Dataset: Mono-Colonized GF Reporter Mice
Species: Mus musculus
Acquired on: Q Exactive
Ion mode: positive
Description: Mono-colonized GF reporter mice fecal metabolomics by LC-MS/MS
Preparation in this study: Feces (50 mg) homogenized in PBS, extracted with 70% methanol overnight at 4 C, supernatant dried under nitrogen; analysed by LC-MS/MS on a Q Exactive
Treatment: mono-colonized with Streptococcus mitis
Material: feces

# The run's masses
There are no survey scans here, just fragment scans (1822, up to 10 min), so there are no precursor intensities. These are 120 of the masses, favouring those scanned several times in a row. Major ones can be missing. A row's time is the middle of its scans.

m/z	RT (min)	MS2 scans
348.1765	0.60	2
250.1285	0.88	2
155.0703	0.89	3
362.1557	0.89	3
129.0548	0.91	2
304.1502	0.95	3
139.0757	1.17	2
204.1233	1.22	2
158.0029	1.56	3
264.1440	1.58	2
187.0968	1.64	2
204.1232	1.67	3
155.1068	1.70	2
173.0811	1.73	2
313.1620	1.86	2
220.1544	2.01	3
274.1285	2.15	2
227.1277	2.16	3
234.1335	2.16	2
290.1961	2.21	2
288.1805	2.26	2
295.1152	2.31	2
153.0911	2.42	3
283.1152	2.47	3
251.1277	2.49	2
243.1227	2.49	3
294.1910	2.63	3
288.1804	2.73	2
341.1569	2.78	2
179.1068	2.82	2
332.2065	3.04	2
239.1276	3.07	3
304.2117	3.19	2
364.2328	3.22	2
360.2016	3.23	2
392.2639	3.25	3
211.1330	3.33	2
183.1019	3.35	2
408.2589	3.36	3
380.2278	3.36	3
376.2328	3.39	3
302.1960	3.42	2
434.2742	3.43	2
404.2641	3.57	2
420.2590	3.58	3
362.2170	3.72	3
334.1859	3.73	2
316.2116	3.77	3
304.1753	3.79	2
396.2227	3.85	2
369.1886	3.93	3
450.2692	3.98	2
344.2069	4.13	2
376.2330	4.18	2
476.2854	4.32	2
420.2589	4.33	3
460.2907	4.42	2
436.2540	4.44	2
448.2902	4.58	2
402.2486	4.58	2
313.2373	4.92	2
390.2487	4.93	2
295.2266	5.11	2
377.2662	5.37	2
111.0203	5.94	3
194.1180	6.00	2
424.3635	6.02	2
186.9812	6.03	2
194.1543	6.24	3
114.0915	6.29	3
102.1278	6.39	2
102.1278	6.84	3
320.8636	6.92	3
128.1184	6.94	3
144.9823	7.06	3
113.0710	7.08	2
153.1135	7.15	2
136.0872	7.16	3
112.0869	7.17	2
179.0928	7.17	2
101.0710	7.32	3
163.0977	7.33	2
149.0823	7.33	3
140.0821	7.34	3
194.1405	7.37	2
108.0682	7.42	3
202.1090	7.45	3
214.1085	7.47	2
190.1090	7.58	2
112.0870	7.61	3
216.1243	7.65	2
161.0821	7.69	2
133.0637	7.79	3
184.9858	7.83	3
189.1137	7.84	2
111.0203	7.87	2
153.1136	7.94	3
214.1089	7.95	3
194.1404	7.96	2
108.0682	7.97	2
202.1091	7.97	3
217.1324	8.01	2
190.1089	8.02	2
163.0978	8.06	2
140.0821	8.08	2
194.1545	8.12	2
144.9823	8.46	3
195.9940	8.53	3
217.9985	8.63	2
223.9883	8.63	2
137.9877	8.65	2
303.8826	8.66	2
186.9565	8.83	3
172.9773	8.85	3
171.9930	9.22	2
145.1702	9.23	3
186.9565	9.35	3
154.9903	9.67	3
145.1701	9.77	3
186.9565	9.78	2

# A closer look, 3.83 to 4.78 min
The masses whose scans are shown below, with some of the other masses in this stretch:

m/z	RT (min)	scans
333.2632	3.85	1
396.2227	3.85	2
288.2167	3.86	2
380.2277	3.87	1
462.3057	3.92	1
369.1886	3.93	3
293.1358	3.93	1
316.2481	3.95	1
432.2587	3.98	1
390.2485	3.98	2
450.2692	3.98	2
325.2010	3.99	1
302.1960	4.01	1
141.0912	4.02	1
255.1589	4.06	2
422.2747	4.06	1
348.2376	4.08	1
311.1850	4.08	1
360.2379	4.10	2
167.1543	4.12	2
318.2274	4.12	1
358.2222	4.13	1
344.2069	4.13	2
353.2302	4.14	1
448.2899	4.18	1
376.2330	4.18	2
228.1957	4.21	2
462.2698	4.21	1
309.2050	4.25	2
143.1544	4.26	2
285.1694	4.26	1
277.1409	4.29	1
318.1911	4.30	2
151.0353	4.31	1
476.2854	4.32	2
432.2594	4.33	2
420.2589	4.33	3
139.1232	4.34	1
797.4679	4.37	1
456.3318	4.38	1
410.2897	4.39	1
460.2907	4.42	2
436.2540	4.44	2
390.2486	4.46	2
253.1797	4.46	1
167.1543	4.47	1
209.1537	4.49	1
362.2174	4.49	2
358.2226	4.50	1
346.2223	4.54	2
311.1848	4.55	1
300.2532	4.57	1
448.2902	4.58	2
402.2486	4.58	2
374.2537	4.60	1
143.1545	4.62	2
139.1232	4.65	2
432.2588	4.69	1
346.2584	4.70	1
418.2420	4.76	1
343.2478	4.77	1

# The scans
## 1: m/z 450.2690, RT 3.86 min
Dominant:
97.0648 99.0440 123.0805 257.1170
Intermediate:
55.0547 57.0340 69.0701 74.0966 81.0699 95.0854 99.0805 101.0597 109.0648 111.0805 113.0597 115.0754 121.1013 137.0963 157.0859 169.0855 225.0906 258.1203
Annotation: Ion C21H40NO9+, likely [M+NH4]+ of C21H36O9; structure open.
Annotated peaks:
  m/z 225.0906 C15H13O2+
  m/z 169.0855 C9H13O3+
  m/z 157.0859 C8H13O3+
  m/z 137.0963 C9H13O+
  m/z 115.0754 C6H11O2+
  m/z 113.0597 C6H9O2+
  m/z 111.0805 C7H11O+
  m/z 109.0648 C7H9O+
  m/z 101.0597 C5H9O2+
  m/z 99.0805 C6H11O+
  m/z 99.0440 C5H7O2+
  m/z 97.0648 C6H9O+
  m/z 95.0854 C7H11+
  m/z 81.0699 C6H9+
  m/z 69.0701 C5H9+
  m/z 57.0340 C3H5O+
  m/z 55.0547 C4H7+

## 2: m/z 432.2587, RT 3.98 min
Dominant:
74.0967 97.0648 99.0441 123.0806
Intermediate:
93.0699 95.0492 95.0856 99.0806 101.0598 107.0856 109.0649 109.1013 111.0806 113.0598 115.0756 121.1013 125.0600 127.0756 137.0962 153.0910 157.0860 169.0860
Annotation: Tentative composition C21H38NO8+.
Annotated peaks:
  m/z 169.0860 C9H13O3+
  m/z 157.0860 C8H13O3+
  m/z 153.0910 C9H13O2+
  m/z 137.0962 C9H13O+
  m/z 127.0756 C7H11O2+
  m/z 125.0600 C7H9O2+
  m/z 115.0756 C6H11O2+
  m/z 113.0598 C6H9O2+
  m/z 111.0806 C7H11O+
  m/z 109.1013 C8H13+
  m/z 109.0649 C7H9O+
  m/z 107.0856 C8H11+
  m/z 101.0598 C5H9O2+
  m/z 99.0806 C6H11O+
  m/z 99.0441 C5H7O2+
  m/z 97.0648 C6H9O+
  m/z 95.0856 C7H11+
  m/z 95.0492 C6H7O+
  m/z 93.0699 C7H9+

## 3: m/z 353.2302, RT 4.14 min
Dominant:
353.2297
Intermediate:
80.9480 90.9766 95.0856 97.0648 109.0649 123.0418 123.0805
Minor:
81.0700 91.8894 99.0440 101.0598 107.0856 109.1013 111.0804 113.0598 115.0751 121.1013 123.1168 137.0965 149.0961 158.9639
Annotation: Ion C18H34NaO5+, likely [M+Na]+ of C18H34O5; structure open. This scan alone may not settle the call.
Annotated peaks:
  m/z 353.2297 C18H34NaO5+ precursor
  m/z 149.0961 C10H13O+
  m/z 137.0965 C9H13O+
  m/z 123.1168 C9H15+
  m/z 123.0418 C5H8NaO2+
  m/z 115.0751 C6H11O2+
  m/z 113.0598 C6H9O2+
  m/z 111.0804 C7H11O+
  m/z 109.1013 C8H13+
  m/z 109.0649 C7H9O+
  m/z 107.0856 C8H11+
  m/z 101.0598 C5H9O2+
  m/z 99.0440 C5H7O2+
  m/z 97.0648 C6H9O+
  m/z 95.0856 C7H11+
  m/z 81.0700 C6H9+

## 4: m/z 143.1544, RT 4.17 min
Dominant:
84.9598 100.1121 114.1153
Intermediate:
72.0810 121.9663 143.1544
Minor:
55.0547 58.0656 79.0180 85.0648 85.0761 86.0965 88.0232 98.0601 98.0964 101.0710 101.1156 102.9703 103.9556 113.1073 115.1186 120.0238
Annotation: Ion C8H19N2+, likely [M+H]+ of C8H18N2; structure open.
Annotated peaks:
  m/z 143.1544 C8H19N2+ precursor
  m/z 100.1121 C6H14N+ (C2H5N lost)
  m/z 98.0964 C6H12N+ (C2H7N lost)
  m/z 85.0761 C4H9N2+ (C4H10 lost)
  m/z 72.0810 C4H10N+ (C4H9N lost)

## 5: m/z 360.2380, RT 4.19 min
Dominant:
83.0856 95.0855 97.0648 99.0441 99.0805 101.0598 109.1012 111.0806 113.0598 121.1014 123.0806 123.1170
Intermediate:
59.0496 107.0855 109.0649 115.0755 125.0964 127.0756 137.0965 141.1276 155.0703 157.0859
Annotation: Ion C18H34NO6+, likely [M+NH4]+ of C18H30O6; structure open.
Annotated peaks:
  m/z 157.0859 C8H13O3+
  m/z 155.0703 C8H11O3+
  m/z 141.1276 C9H17O+
  m/z 137.0965 C9H13O+
  m/z 127.0756 C7H11O2+
  m/z 125.0964 C8H13O+
  m/z 123.1170 C9H15+
  m/z 115.0755 C6H11O2+
  m/z 113.0598 C6H9O2+
  m/z 111.0806 C7H11O+
  m/z 109.1012 C8H13+
  m/z 109.0649 C7H9O+
  m/z 107.0855 C8H11+
  m/z 101.0598 C5H9O2+
  m/z 99.0805 C6H11O+
  m/z 99.0441 C5H7O2+
  m/z 97.0648 C6H9O+
  m/z 95.0855 C7H11+
  m/z 83.0856 C6H11+
  m/z 59.0496 C3H7O+

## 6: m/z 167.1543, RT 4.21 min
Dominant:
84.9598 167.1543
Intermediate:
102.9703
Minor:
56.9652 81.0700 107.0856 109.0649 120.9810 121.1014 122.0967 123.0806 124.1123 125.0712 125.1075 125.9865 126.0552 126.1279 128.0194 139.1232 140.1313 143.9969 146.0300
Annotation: Tentative composition C10H19N2+. This spectrum alone may not be enough to confirm it. Much of the strong signal is not assigned to this ion.

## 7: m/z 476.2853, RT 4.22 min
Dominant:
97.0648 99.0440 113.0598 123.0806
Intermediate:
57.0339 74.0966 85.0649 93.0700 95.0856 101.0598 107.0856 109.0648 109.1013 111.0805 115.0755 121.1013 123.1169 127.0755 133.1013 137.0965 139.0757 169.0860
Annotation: Tentative composition C23H42NO9+.
Annotated peaks:
  m/z 169.0860 C9H13O3+
  m/z 139.0757 C8H11O2+
  m/z 137.0965 C9H13O+
  m/z 133.1013 C10H13+
  m/z 127.0755 C7H11O2+
  m/z 123.1169 C9H15+
  m/z 115.0755 C6H11O2+
  m/z 113.0598 C6H9O2+
  m/z 111.0805 C7H11O+
  m/z 109.1013 C8H13+
  m/z 109.0648 C7H9O+
  m/z 107.0856 C8H11+
  m/z 101.0598 C5H9O2+
  m/z 99.0440 C5H7O2+
  m/z 97.0648 C6H9O+
  m/z 95.0856 C7H11+
  m/z 93.0700 C7H9+
  m/z 85.0649 C5H9O+
  m/z 57.0339 C3H5O+

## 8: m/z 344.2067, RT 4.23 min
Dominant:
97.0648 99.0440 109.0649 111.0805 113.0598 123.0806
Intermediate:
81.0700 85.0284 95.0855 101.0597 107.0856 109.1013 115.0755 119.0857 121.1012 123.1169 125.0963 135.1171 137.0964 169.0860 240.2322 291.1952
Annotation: Tentative composition C17H30NO6+.
Annotated peaks:
  m/z 169.0860 C9H13O3+
  m/z 137.0964 C9H13O+
  m/z 135.1171 C10H15+
  m/z 125.0963 C8H13O+
  m/z 123.1169 C9H15+
  m/z 119.0857 C9H11+
  m/z 115.0755 C6H11O2+
  m/z 113.0598 C6H9O2+
  m/z 111.0805 C7H11O+
  m/z 109.1013 C8H13+
  m/z 109.0649 C7H9O+
  m/z 107.0856 C8H11+
  m/z 101.0597 C5H9O2+
  m/z 99.0440 C5H7O2+
  m/z 97.0648 C6H9O+
  m/z 95.0855 C7H11+
  m/z 85.0284 C4H5O2+
  m/z 81.0700 C6H9+

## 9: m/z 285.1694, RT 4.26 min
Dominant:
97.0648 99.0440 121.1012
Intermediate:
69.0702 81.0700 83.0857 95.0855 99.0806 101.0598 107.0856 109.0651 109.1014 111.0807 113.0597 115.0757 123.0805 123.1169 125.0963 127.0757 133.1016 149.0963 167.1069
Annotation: Ion C15H25O5+, likely [M+H]+ of C15H24O5; structure open.
Annotated peaks:
  m/z 167.1069 C10H15O2+
  m/z 149.0963 C10H13O+
  m/z 133.1016 C10H13+
  m/z 127.0757 C7H11O2+
  m/z 125.0963 C8H13O+
  m/z 123.1169 C9H15+
  m/z 115.0757 C6H11O2+
  m/z 113.0597 C6H9O2+
  m/z 111.0807 C7H11O+
  m/z 109.1014 C8H13+
  m/z 109.0651 C7H9O+
  m/z 107.0856 C8H11+
  m/z 101.0598 C5H9O2+
  m/z 99.0806 C6H11O+
  m/z 99.0440 C5H7O2+
  m/z 97.0648 C6H9O+
  m/z 95.0855 C7H11+
  m/z 83.0857 C6H11+
  m/z 81.0700 C6H9+
  m/z 69.0702 C5H9+

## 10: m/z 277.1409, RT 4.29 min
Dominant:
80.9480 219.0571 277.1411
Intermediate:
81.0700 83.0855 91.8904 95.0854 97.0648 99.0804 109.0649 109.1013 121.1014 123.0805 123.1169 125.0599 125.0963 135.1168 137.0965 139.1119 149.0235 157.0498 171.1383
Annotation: Composition C14H22NaO4+; not identified further. Another ion of the same compound would help confirm this.
Annotated peaks:
  m/z 277.1411 C14H22NaO4+ precursor
  m/z 171.1383 C10H19O2+
  m/z 157.0498 C7H9O4+
  m/z 139.1119 C9H15O+
  m/z 137.0965 C9H13O+
  m/z 135.1168 C10H15+
  m/z 125.0963 C8H13O+
  m/z 125.0599 C7H9O2+
  m/z 123.1169 C9H15+
  m/z 109.1013 C8H13+
  m/z 109.0649 C7H9O+
  m/z 99.0804 C6H11O+
  m/z 97.0648 C6H9O+
  m/z 95.0854 C7H11+
  m/z 83.0855 C6H11+
  m/z 81.0700 C6H9+

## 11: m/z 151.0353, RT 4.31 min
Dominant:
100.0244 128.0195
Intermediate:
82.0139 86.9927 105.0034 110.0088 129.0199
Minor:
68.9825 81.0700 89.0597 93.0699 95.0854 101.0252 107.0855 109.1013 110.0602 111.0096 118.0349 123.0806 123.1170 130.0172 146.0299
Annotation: Likely magnesium adduct ion: MgC5H7N2O2+.

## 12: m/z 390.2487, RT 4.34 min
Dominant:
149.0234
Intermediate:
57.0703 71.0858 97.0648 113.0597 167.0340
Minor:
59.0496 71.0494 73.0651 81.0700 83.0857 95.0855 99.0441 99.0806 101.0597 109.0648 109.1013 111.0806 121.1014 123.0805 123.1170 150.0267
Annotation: Tentative composition C19H36NO7+. Another ion of the same compound would help confirm this.
Annotated peaks:
  m/z 167.0340 C8H7O4+
  m/z 149.0234 C8H5O3+
  m/z 113.0597 C6H9O2+
  m/z 111.0806 C7H11O+
  m/z 109.1013 C8H13+
  m/z 101.0597 C5H9O2+
  m/z 99.0806 C6H11O+
  m/z 99.0441 C5H7O2+
  m/z 97.0648 C6H9O+
  m/z 95.0855 C7H11+
  m/z 71.0858 C5H11+
  m/z 59.0496 C3H7O+
  m/z 57.0703 C4H9+

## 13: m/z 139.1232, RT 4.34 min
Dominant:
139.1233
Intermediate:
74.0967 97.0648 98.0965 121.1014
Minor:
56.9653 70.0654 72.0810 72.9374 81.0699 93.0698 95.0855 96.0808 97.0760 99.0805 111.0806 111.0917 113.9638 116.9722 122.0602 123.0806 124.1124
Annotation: Tentative composition C8H15N2+. This spectrum alone may not be enough to confirm it.
Annotated peaks:
  m/z 139.1233 C8H15N2+ precursor
  m/z 111.0917 C6H11N2+ (C2H4 lost)
  m/z 98.0965 C6H12N+ (C2H3N lost)
  m/z 97.0760 C5H9N2+ (C3H6 lost)
  m/z 96.0808 C6H10N+ (C2H5N lost)
  m/z 95.0855 C7H11+ (CH4N2 lost)
  m/z 93.0698 C7H9+ (CH6N2 lost)
  m/z 81.0699 C6H9+ (C2H6N2 lost)
  m/z 74.0967 C4H12N+ (C4H3N lost)
  m/z 72.0810 C4H10N+ (C4H5N lost)
  m/z 70.0654 C4H8N+ (C4H7N lost)

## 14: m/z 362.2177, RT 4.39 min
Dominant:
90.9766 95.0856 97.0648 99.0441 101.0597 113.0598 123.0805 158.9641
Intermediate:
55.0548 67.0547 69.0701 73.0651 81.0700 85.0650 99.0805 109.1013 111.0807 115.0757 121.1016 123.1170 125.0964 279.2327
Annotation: Ion C17H32NO7+, likely [M+NH4]+ of C17H28O7; structure open.
Annotated peaks:
  m/z 125.0964 C8H13O+
  m/z 123.1170 C9H15+
  m/z 115.0757 C6H11O2+
  m/z 113.0598 C6H9O2+
  m/z 111.0807 C7H11O+
  m/z 109.1013 C8H13+
  m/z 101.0597 C5H9O2+
  m/z 99.0805 C6H11O+
  m/z 99.0441 C5H7O2+
  m/z 97.0648 C6H9O+
  m/z 95.0856 C7H11+
  m/z 85.0650 C5H9O+
  m/z 81.0700 C6H9+
  m/z 73.0651 C4H9O+
  m/z 69.0701 C5H9+
  m/z 67.0547 C5H7+
  m/z 55.0548 C4H7+

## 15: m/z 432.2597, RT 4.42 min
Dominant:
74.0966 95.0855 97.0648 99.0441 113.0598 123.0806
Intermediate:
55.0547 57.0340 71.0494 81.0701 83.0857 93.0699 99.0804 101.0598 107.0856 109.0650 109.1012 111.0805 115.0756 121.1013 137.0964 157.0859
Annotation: Tentative composition C21H38NO8+.
Annotated peaks:
  m/z 157.0859 C8H13O3+
  m/z 137.0964 C9H13O+
  m/z 115.0756 C6H11O2+
  m/z 113.0598 C6H9O2+
  m/z 111.0805 C7H11O+
  m/z 109.1012 C8H13+
  m/z 109.0650 C7H9O+
  m/z 107.0856 C8H11+
  m/z 101.0598 C5H9O2+
  m/z 99.0804 C6H11O+
  m/z 99.0441 C5H7O2+
  m/z 97.0648 C6H9O+
  m/z 95.0855 C7H11+
  m/z 93.0699 C7H9+
  m/z 83.0857 C6H11+
  m/z 81.0701 C6H9+
  m/z 71.0494 C4H7O+
  m/z 57.0340 C3H5O+
  m/z 55.0547 C4H7+

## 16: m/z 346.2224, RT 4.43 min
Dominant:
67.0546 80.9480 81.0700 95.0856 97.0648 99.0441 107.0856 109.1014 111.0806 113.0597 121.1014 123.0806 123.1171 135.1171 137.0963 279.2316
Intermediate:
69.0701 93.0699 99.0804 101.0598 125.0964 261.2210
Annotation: Ion C17H32NO6+, likely [M+NH4]+ of C17H28O6; structure open. This scan alone may not settle the call.
Annotated peaks:
  m/z 137.0963 C9H13O+
  m/z 135.1171 C10H15+
  m/z 125.0964 C8H13O+
  m/z 123.1171 C9H15+
  m/z 113.0597 C6H9O2+
  m/z 111.0806 C7H11O+
  m/z 109.1014 C8H13+
  m/z 107.0856 C8H11+
  m/z 101.0598 C5H9O2+
  m/z 99.0804 C6H11O+
  m/z 99.0441 C5H7O2+
  m/z 97.0648 C6H9O+
  m/z 95.0856 C7H11+
  m/z 93.0699 C7H9+
  m/z 81.0700 C6H9+
  m/z 69.0701 C5H9+
  m/z 67.0546 C5H7+

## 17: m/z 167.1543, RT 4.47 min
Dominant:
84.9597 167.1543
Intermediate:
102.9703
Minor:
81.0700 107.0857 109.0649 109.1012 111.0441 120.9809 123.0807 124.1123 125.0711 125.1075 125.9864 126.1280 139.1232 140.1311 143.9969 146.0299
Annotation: Tentative composition C10H19N2+. This spectrum alone may not be enough to confirm it. Much of the strong signal is not assigned to this ion.

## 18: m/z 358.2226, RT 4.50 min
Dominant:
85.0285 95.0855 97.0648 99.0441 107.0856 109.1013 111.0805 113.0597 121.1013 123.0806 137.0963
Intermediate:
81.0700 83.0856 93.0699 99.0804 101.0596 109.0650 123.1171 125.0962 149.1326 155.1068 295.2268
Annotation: Ion C18H32NO6+, likely [M+NH4]+ of C18H28O6; structure open.
Annotated peaks:
  m/z 155.1068 C9H15O2+
  m/z 149.1326 C11H17+
  m/z 137.0963 C9H13O+
  m/z 125.0962 C8H13O+
  m/z 123.1171 C9H15+
  m/z 113.0597 C6H9O2+
  m/z 111.0805 C7H11O+
  m/z 109.1013 C8H13+
  m/z 109.0650 C7H9O+
  m/z 107.0856 C8H11+
  m/z 101.0596 C5H9O2+
  m/z 99.0804 C6H11O+
  m/z 99.0441 C5H7O2+
  m/z 97.0648 C6H9O+
  m/z 95.0855 C7H11+
  m/z 93.0699 C7H9+
  m/z 85.0285 C4H5O2+
  m/z 83.0856 C6H11+
  m/z 81.0700 C6H9+

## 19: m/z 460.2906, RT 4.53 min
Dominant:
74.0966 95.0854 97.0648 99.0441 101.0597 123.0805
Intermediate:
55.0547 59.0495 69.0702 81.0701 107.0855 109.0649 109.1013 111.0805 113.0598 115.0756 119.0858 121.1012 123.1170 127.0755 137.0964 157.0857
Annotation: Tentative composition C23H42NO8+.
Annotated peaks:
  m/z 157.0857 C8H13O3+
  m/z 137.0964 C9H13O+
  m/z 127.0755 C7H11O2+
  m/z 123.1170 C9H15+
  m/z 119.0858 C9H11+
  m/z 115.0756 C6H11O2+
  m/z 113.0598 C6H9O2+
  m/z 111.0805 C7H11O+
  m/z 109.1013 C8H13+
  m/z 109.0649 C7H9O+
  m/z 107.0855 C8H11+
  m/z 101.0597 C5H9O2+
  m/z 99.0441 C5H7O2+
  m/z 97.0648 C6H9O+
  m/z 95.0854 C7H11+
  m/z 81.0701 C6H9+
  m/z 69.0702 C5H9+
  m/z 59.0495 C3H7O+
  m/z 55.0547 C4H7+

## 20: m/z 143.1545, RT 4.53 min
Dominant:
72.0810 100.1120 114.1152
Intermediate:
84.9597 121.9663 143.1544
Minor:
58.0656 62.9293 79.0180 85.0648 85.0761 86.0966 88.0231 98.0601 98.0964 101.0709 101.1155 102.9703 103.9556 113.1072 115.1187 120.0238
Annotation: Ion C8H19N2+, likely [M+H]+ of C8H18N2; structure open.
Annotated peaks:
  m/z 143.1544 C8H19N2+ precursor
  m/z 113.1072 C6H13N2+ (C2H6 lost)
  m/z 100.1120 C6H14N+ (C2H5N lost)
  m/z 98.0964 C6H12N+ (C2H7N lost)
  m/z 86.0966 C5H12N+ (C3H7N lost)
  m/z 85.0761 C4H9N2+ (C4H10 lost)
  m/z 72.0810 C4H10N+ (C4H9N lost)
  m/z 58.0656 C3H8N+ (C5H11N lost)

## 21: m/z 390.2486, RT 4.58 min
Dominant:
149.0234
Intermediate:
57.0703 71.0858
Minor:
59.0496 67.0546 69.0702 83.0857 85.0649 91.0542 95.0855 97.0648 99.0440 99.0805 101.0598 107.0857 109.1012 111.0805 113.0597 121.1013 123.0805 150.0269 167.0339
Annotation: Tentative composition C19H36NO7+. This scan alone may not settle the call.
Annotated peaks:
  m/z 167.0339 C8H7O4+
  m/z 149.0234 C8H5O3+
  m/z 97.0648 C6H9O+
  m/z 71.0858 C5H11+
  m/z 57.0703 C4H9+

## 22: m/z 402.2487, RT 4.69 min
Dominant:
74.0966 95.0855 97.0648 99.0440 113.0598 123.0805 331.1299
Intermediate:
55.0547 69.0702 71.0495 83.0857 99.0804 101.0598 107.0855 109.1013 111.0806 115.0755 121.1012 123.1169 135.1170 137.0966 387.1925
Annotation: Tentative composition C20H36NO7+.
Annotated peaks:
  m/z 137.0966 C9H13O+
  m/z 135.1170 C10H15+
  m/z 123.1169 C9H15+
  m/z 115.0755 C6H11O2+
  m/z 113.0598 C6H9O2+
  m/z 111.0806 C7H11O+
  m/z 109.1013 C8H13+
  m/z 107.0855 C8H11+
  m/z 101.0598 C5H9O2+
  m/z 99.0804 C6H11O+
  m/z 99.0440 C5H7O2+
  m/z 97.0648 C6H9O+
  m/z 95.0855 C7H11+
  m/z 83.0857 C6H11+
  m/z 71.0495 C4H7O+
  m/z 69.0702 C5H9+
  m/z 55.0547 C4H7+

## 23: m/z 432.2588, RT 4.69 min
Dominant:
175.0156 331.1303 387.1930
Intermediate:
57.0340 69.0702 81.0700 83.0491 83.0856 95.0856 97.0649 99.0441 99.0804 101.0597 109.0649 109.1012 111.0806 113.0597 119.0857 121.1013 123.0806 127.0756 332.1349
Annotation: Ion C21H38NO8+, likely [M+NH4]+ of C21H34O8; structure open. This scan alone may not settle the call.
Annotated peaks:
  m/z 127.0756 C7H11O2+
  m/z 119.0857 C9H11+
  m/z 113.0597 C6H9O2+
  m/z 111.0806 C7H11O+
  m/z 109.1012 C8H13+
  m/z 109.0649 C7H9O+
  m/z 101.0597 C5H9O2+
  m/z 99.0804 C6H11O+
  m/z 99.0441 C5H7O2+
  m/z 97.0649 C6H9O+
  m/z 95.0856 C7H11+
  m/z 83.0856 C6H11+
  m/z 83.0491 C5H7O+
  m/z 81.0700 C6H9+
  m/z 69.0702 C5H9+
  m/z 57.0340 C3H5O+

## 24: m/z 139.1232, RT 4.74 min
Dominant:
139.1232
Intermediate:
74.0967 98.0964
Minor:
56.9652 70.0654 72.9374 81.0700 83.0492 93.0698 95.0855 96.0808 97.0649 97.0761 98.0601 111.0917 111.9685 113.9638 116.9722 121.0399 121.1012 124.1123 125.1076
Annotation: Tentative composition C8H15N2+. This spectrum alone may not be enough to confirm it.
Annotated peaks:
  m/z 139.1232 C8H15N2+ precursor
  m/z 125.1076 C7H13N2+ (CH2 lost)
  m/z 111.0917 C6H11N2+ (C2H4 lost)
  m/z 98.0964 C6H12N+ (C2H3N lost)
  m/z 97.0761 C5H9N2+ (C3H6 lost)
  m/z 96.0808 C6H10N+ (C2H5N lost)
  m/z 95.0855 C7H11+ (CH4N2 lost)
  m/z 93.0698 C7H9+ (CH6N2 lost)
  m/z 81.0700 C6H9+ (C2H6N2 lost)
  m/z 74.0967 C4H12N+ (C4H3N lost)
  m/z 70.0654 C4H8N+ (C4H7N lost)

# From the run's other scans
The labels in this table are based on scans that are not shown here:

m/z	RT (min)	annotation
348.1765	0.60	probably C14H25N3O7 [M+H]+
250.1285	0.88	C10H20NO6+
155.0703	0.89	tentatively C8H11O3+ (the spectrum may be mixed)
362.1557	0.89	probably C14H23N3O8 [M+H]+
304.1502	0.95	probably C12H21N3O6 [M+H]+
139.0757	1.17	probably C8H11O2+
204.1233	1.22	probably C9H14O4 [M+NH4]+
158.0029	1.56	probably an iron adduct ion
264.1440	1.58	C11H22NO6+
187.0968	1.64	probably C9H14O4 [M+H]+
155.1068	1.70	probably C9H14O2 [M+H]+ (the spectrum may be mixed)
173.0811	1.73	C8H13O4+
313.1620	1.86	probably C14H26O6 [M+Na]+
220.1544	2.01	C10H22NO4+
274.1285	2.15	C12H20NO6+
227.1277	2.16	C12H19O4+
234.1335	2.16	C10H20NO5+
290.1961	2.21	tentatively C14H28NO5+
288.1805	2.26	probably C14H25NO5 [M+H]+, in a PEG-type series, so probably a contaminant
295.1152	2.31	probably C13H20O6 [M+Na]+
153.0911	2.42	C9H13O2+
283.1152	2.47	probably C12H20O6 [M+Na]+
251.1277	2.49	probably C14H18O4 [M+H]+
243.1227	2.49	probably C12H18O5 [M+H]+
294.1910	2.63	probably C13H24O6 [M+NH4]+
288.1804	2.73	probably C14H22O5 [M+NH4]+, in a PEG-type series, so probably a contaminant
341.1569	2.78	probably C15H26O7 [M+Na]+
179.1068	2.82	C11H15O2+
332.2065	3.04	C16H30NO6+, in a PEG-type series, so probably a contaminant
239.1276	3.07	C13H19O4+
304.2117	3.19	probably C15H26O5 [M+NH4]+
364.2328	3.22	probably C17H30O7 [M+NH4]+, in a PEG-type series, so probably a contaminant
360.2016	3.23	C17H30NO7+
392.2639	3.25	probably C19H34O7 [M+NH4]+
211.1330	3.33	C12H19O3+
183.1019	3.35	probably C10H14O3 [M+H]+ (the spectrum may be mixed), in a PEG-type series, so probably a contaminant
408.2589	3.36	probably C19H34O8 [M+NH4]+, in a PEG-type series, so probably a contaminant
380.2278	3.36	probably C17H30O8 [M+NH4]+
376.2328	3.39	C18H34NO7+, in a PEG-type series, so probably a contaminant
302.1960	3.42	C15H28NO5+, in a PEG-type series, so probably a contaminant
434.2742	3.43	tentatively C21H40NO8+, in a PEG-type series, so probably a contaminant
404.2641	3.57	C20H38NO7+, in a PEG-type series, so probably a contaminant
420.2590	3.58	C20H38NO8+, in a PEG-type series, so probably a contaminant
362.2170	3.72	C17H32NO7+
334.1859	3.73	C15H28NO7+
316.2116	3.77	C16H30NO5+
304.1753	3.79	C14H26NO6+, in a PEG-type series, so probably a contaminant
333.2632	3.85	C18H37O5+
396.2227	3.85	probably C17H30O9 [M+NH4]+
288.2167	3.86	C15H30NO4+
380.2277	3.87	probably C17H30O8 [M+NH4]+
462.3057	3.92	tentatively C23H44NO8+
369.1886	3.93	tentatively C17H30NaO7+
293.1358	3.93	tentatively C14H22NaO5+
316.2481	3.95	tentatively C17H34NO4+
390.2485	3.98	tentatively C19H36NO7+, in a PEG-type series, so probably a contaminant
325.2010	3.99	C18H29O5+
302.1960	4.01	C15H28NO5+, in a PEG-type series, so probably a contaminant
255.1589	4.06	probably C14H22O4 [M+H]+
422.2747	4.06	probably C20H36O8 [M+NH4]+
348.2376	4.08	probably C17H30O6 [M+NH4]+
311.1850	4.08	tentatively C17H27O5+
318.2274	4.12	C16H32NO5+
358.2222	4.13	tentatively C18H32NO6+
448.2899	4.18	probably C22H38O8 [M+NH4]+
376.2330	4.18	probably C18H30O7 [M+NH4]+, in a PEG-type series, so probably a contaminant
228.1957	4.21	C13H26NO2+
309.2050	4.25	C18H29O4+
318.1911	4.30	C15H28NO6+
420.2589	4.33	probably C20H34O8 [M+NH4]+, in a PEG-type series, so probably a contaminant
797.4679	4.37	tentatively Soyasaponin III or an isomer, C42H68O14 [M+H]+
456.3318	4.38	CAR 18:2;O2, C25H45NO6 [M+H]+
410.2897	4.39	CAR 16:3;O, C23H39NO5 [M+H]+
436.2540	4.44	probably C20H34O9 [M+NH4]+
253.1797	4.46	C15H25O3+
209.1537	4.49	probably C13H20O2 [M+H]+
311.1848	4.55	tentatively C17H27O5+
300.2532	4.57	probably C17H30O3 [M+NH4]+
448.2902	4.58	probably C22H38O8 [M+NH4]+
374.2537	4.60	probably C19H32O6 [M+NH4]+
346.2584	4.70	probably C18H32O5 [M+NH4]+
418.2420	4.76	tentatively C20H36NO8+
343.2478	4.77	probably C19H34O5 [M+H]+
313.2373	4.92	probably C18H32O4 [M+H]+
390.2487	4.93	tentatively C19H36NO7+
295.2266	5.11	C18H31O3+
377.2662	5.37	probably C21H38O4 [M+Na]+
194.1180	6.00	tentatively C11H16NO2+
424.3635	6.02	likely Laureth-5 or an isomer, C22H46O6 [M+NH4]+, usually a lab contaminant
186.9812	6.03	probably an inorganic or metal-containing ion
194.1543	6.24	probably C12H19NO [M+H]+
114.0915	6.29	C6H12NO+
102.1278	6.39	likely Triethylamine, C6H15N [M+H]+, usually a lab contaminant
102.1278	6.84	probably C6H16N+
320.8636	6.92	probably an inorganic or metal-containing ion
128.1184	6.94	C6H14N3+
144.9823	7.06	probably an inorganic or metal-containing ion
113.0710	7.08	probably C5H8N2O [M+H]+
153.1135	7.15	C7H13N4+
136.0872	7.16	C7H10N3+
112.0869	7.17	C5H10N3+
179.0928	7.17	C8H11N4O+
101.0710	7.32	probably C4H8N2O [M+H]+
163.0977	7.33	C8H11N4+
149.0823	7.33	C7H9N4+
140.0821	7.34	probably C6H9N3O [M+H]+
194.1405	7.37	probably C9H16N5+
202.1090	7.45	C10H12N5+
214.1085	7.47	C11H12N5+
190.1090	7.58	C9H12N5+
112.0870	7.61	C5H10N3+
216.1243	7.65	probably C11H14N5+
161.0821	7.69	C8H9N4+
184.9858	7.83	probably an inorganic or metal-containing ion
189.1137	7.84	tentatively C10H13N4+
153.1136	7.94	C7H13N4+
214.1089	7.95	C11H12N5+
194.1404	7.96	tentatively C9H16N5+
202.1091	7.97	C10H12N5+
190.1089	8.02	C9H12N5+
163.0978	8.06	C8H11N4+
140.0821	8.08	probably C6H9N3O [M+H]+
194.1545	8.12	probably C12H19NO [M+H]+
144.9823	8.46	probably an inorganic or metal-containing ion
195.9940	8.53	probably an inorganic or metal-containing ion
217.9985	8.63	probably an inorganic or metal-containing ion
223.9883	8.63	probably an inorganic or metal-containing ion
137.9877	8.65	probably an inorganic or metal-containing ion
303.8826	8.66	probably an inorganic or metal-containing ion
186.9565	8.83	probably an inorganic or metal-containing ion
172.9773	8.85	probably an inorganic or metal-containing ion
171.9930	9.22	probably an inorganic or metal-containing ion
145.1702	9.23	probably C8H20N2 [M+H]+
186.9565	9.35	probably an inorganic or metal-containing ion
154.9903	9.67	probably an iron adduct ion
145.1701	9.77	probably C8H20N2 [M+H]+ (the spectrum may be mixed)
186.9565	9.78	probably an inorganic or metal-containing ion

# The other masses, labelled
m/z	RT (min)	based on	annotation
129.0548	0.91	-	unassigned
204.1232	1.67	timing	probably [M+NH4]+ of the molecule that gives 187.0968 (C9H14O4)
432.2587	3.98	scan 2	tentatively C21H38NO8+
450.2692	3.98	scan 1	probably C21H36O9 [M+NH4]+
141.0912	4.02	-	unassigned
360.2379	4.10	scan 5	probably C18H30O6 [M+NH4]+
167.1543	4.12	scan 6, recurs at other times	tentatively C10H19N2+ (the spectrum may be mixed) (perhaps background, or a peak's tail)
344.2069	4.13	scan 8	tentatively C17H30NO6+
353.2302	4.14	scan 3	probably C18H34O5 [M+Na]+
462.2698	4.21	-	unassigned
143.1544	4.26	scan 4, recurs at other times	probably C8H18N2 [M+H]+ (perhaps background, or a peak's tail)
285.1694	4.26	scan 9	probably C15H24O5 [M+H]+
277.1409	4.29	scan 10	probably C14H22NaO4+
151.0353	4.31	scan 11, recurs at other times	probably a magnesium adduct ion (perhaps background, or a peak's tail)
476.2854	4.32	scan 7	tentatively C23H42NO9+
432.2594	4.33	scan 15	tentatively C21H38NO8+
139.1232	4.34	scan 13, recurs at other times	tentatively C8H15N2+ (perhaps background, or a peak's tail)
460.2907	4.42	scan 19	tentatively C23H42NO8+
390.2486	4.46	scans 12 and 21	tentatively C19H36NO7+, in a PEG-type series, so probably a contaminant
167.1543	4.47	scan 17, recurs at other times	tentatively C10H19N2+ (the spectrum may be mixed) (perhaps background, or a peak's tail)
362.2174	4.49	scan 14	probably C17H28O7 [M+NH4]+
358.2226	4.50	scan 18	probably C18H28O6 [M+NH4]+
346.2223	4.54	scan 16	probably C17H28O6 [M+NH4]+, in a PEG-type series, so probably a contaminant
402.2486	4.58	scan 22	tentatively C20H36NO7+
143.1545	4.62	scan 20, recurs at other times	probably C8H18N2 [M+H]+ (perhaps background, or a peak's tail)
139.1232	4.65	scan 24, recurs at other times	tentatively C8H15N2+ (perhaps background, or a peak's tail)
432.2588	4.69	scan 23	probably C21H34O8 [M+NH4]+
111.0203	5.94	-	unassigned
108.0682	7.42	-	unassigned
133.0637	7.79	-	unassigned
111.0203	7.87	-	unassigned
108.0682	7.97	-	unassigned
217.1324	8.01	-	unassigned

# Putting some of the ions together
- At 1.64 min, 2 masses probably come from one molecule, C9H14O4: 187.0968 [M+H]+ and 204.1232 [M+NH4]+.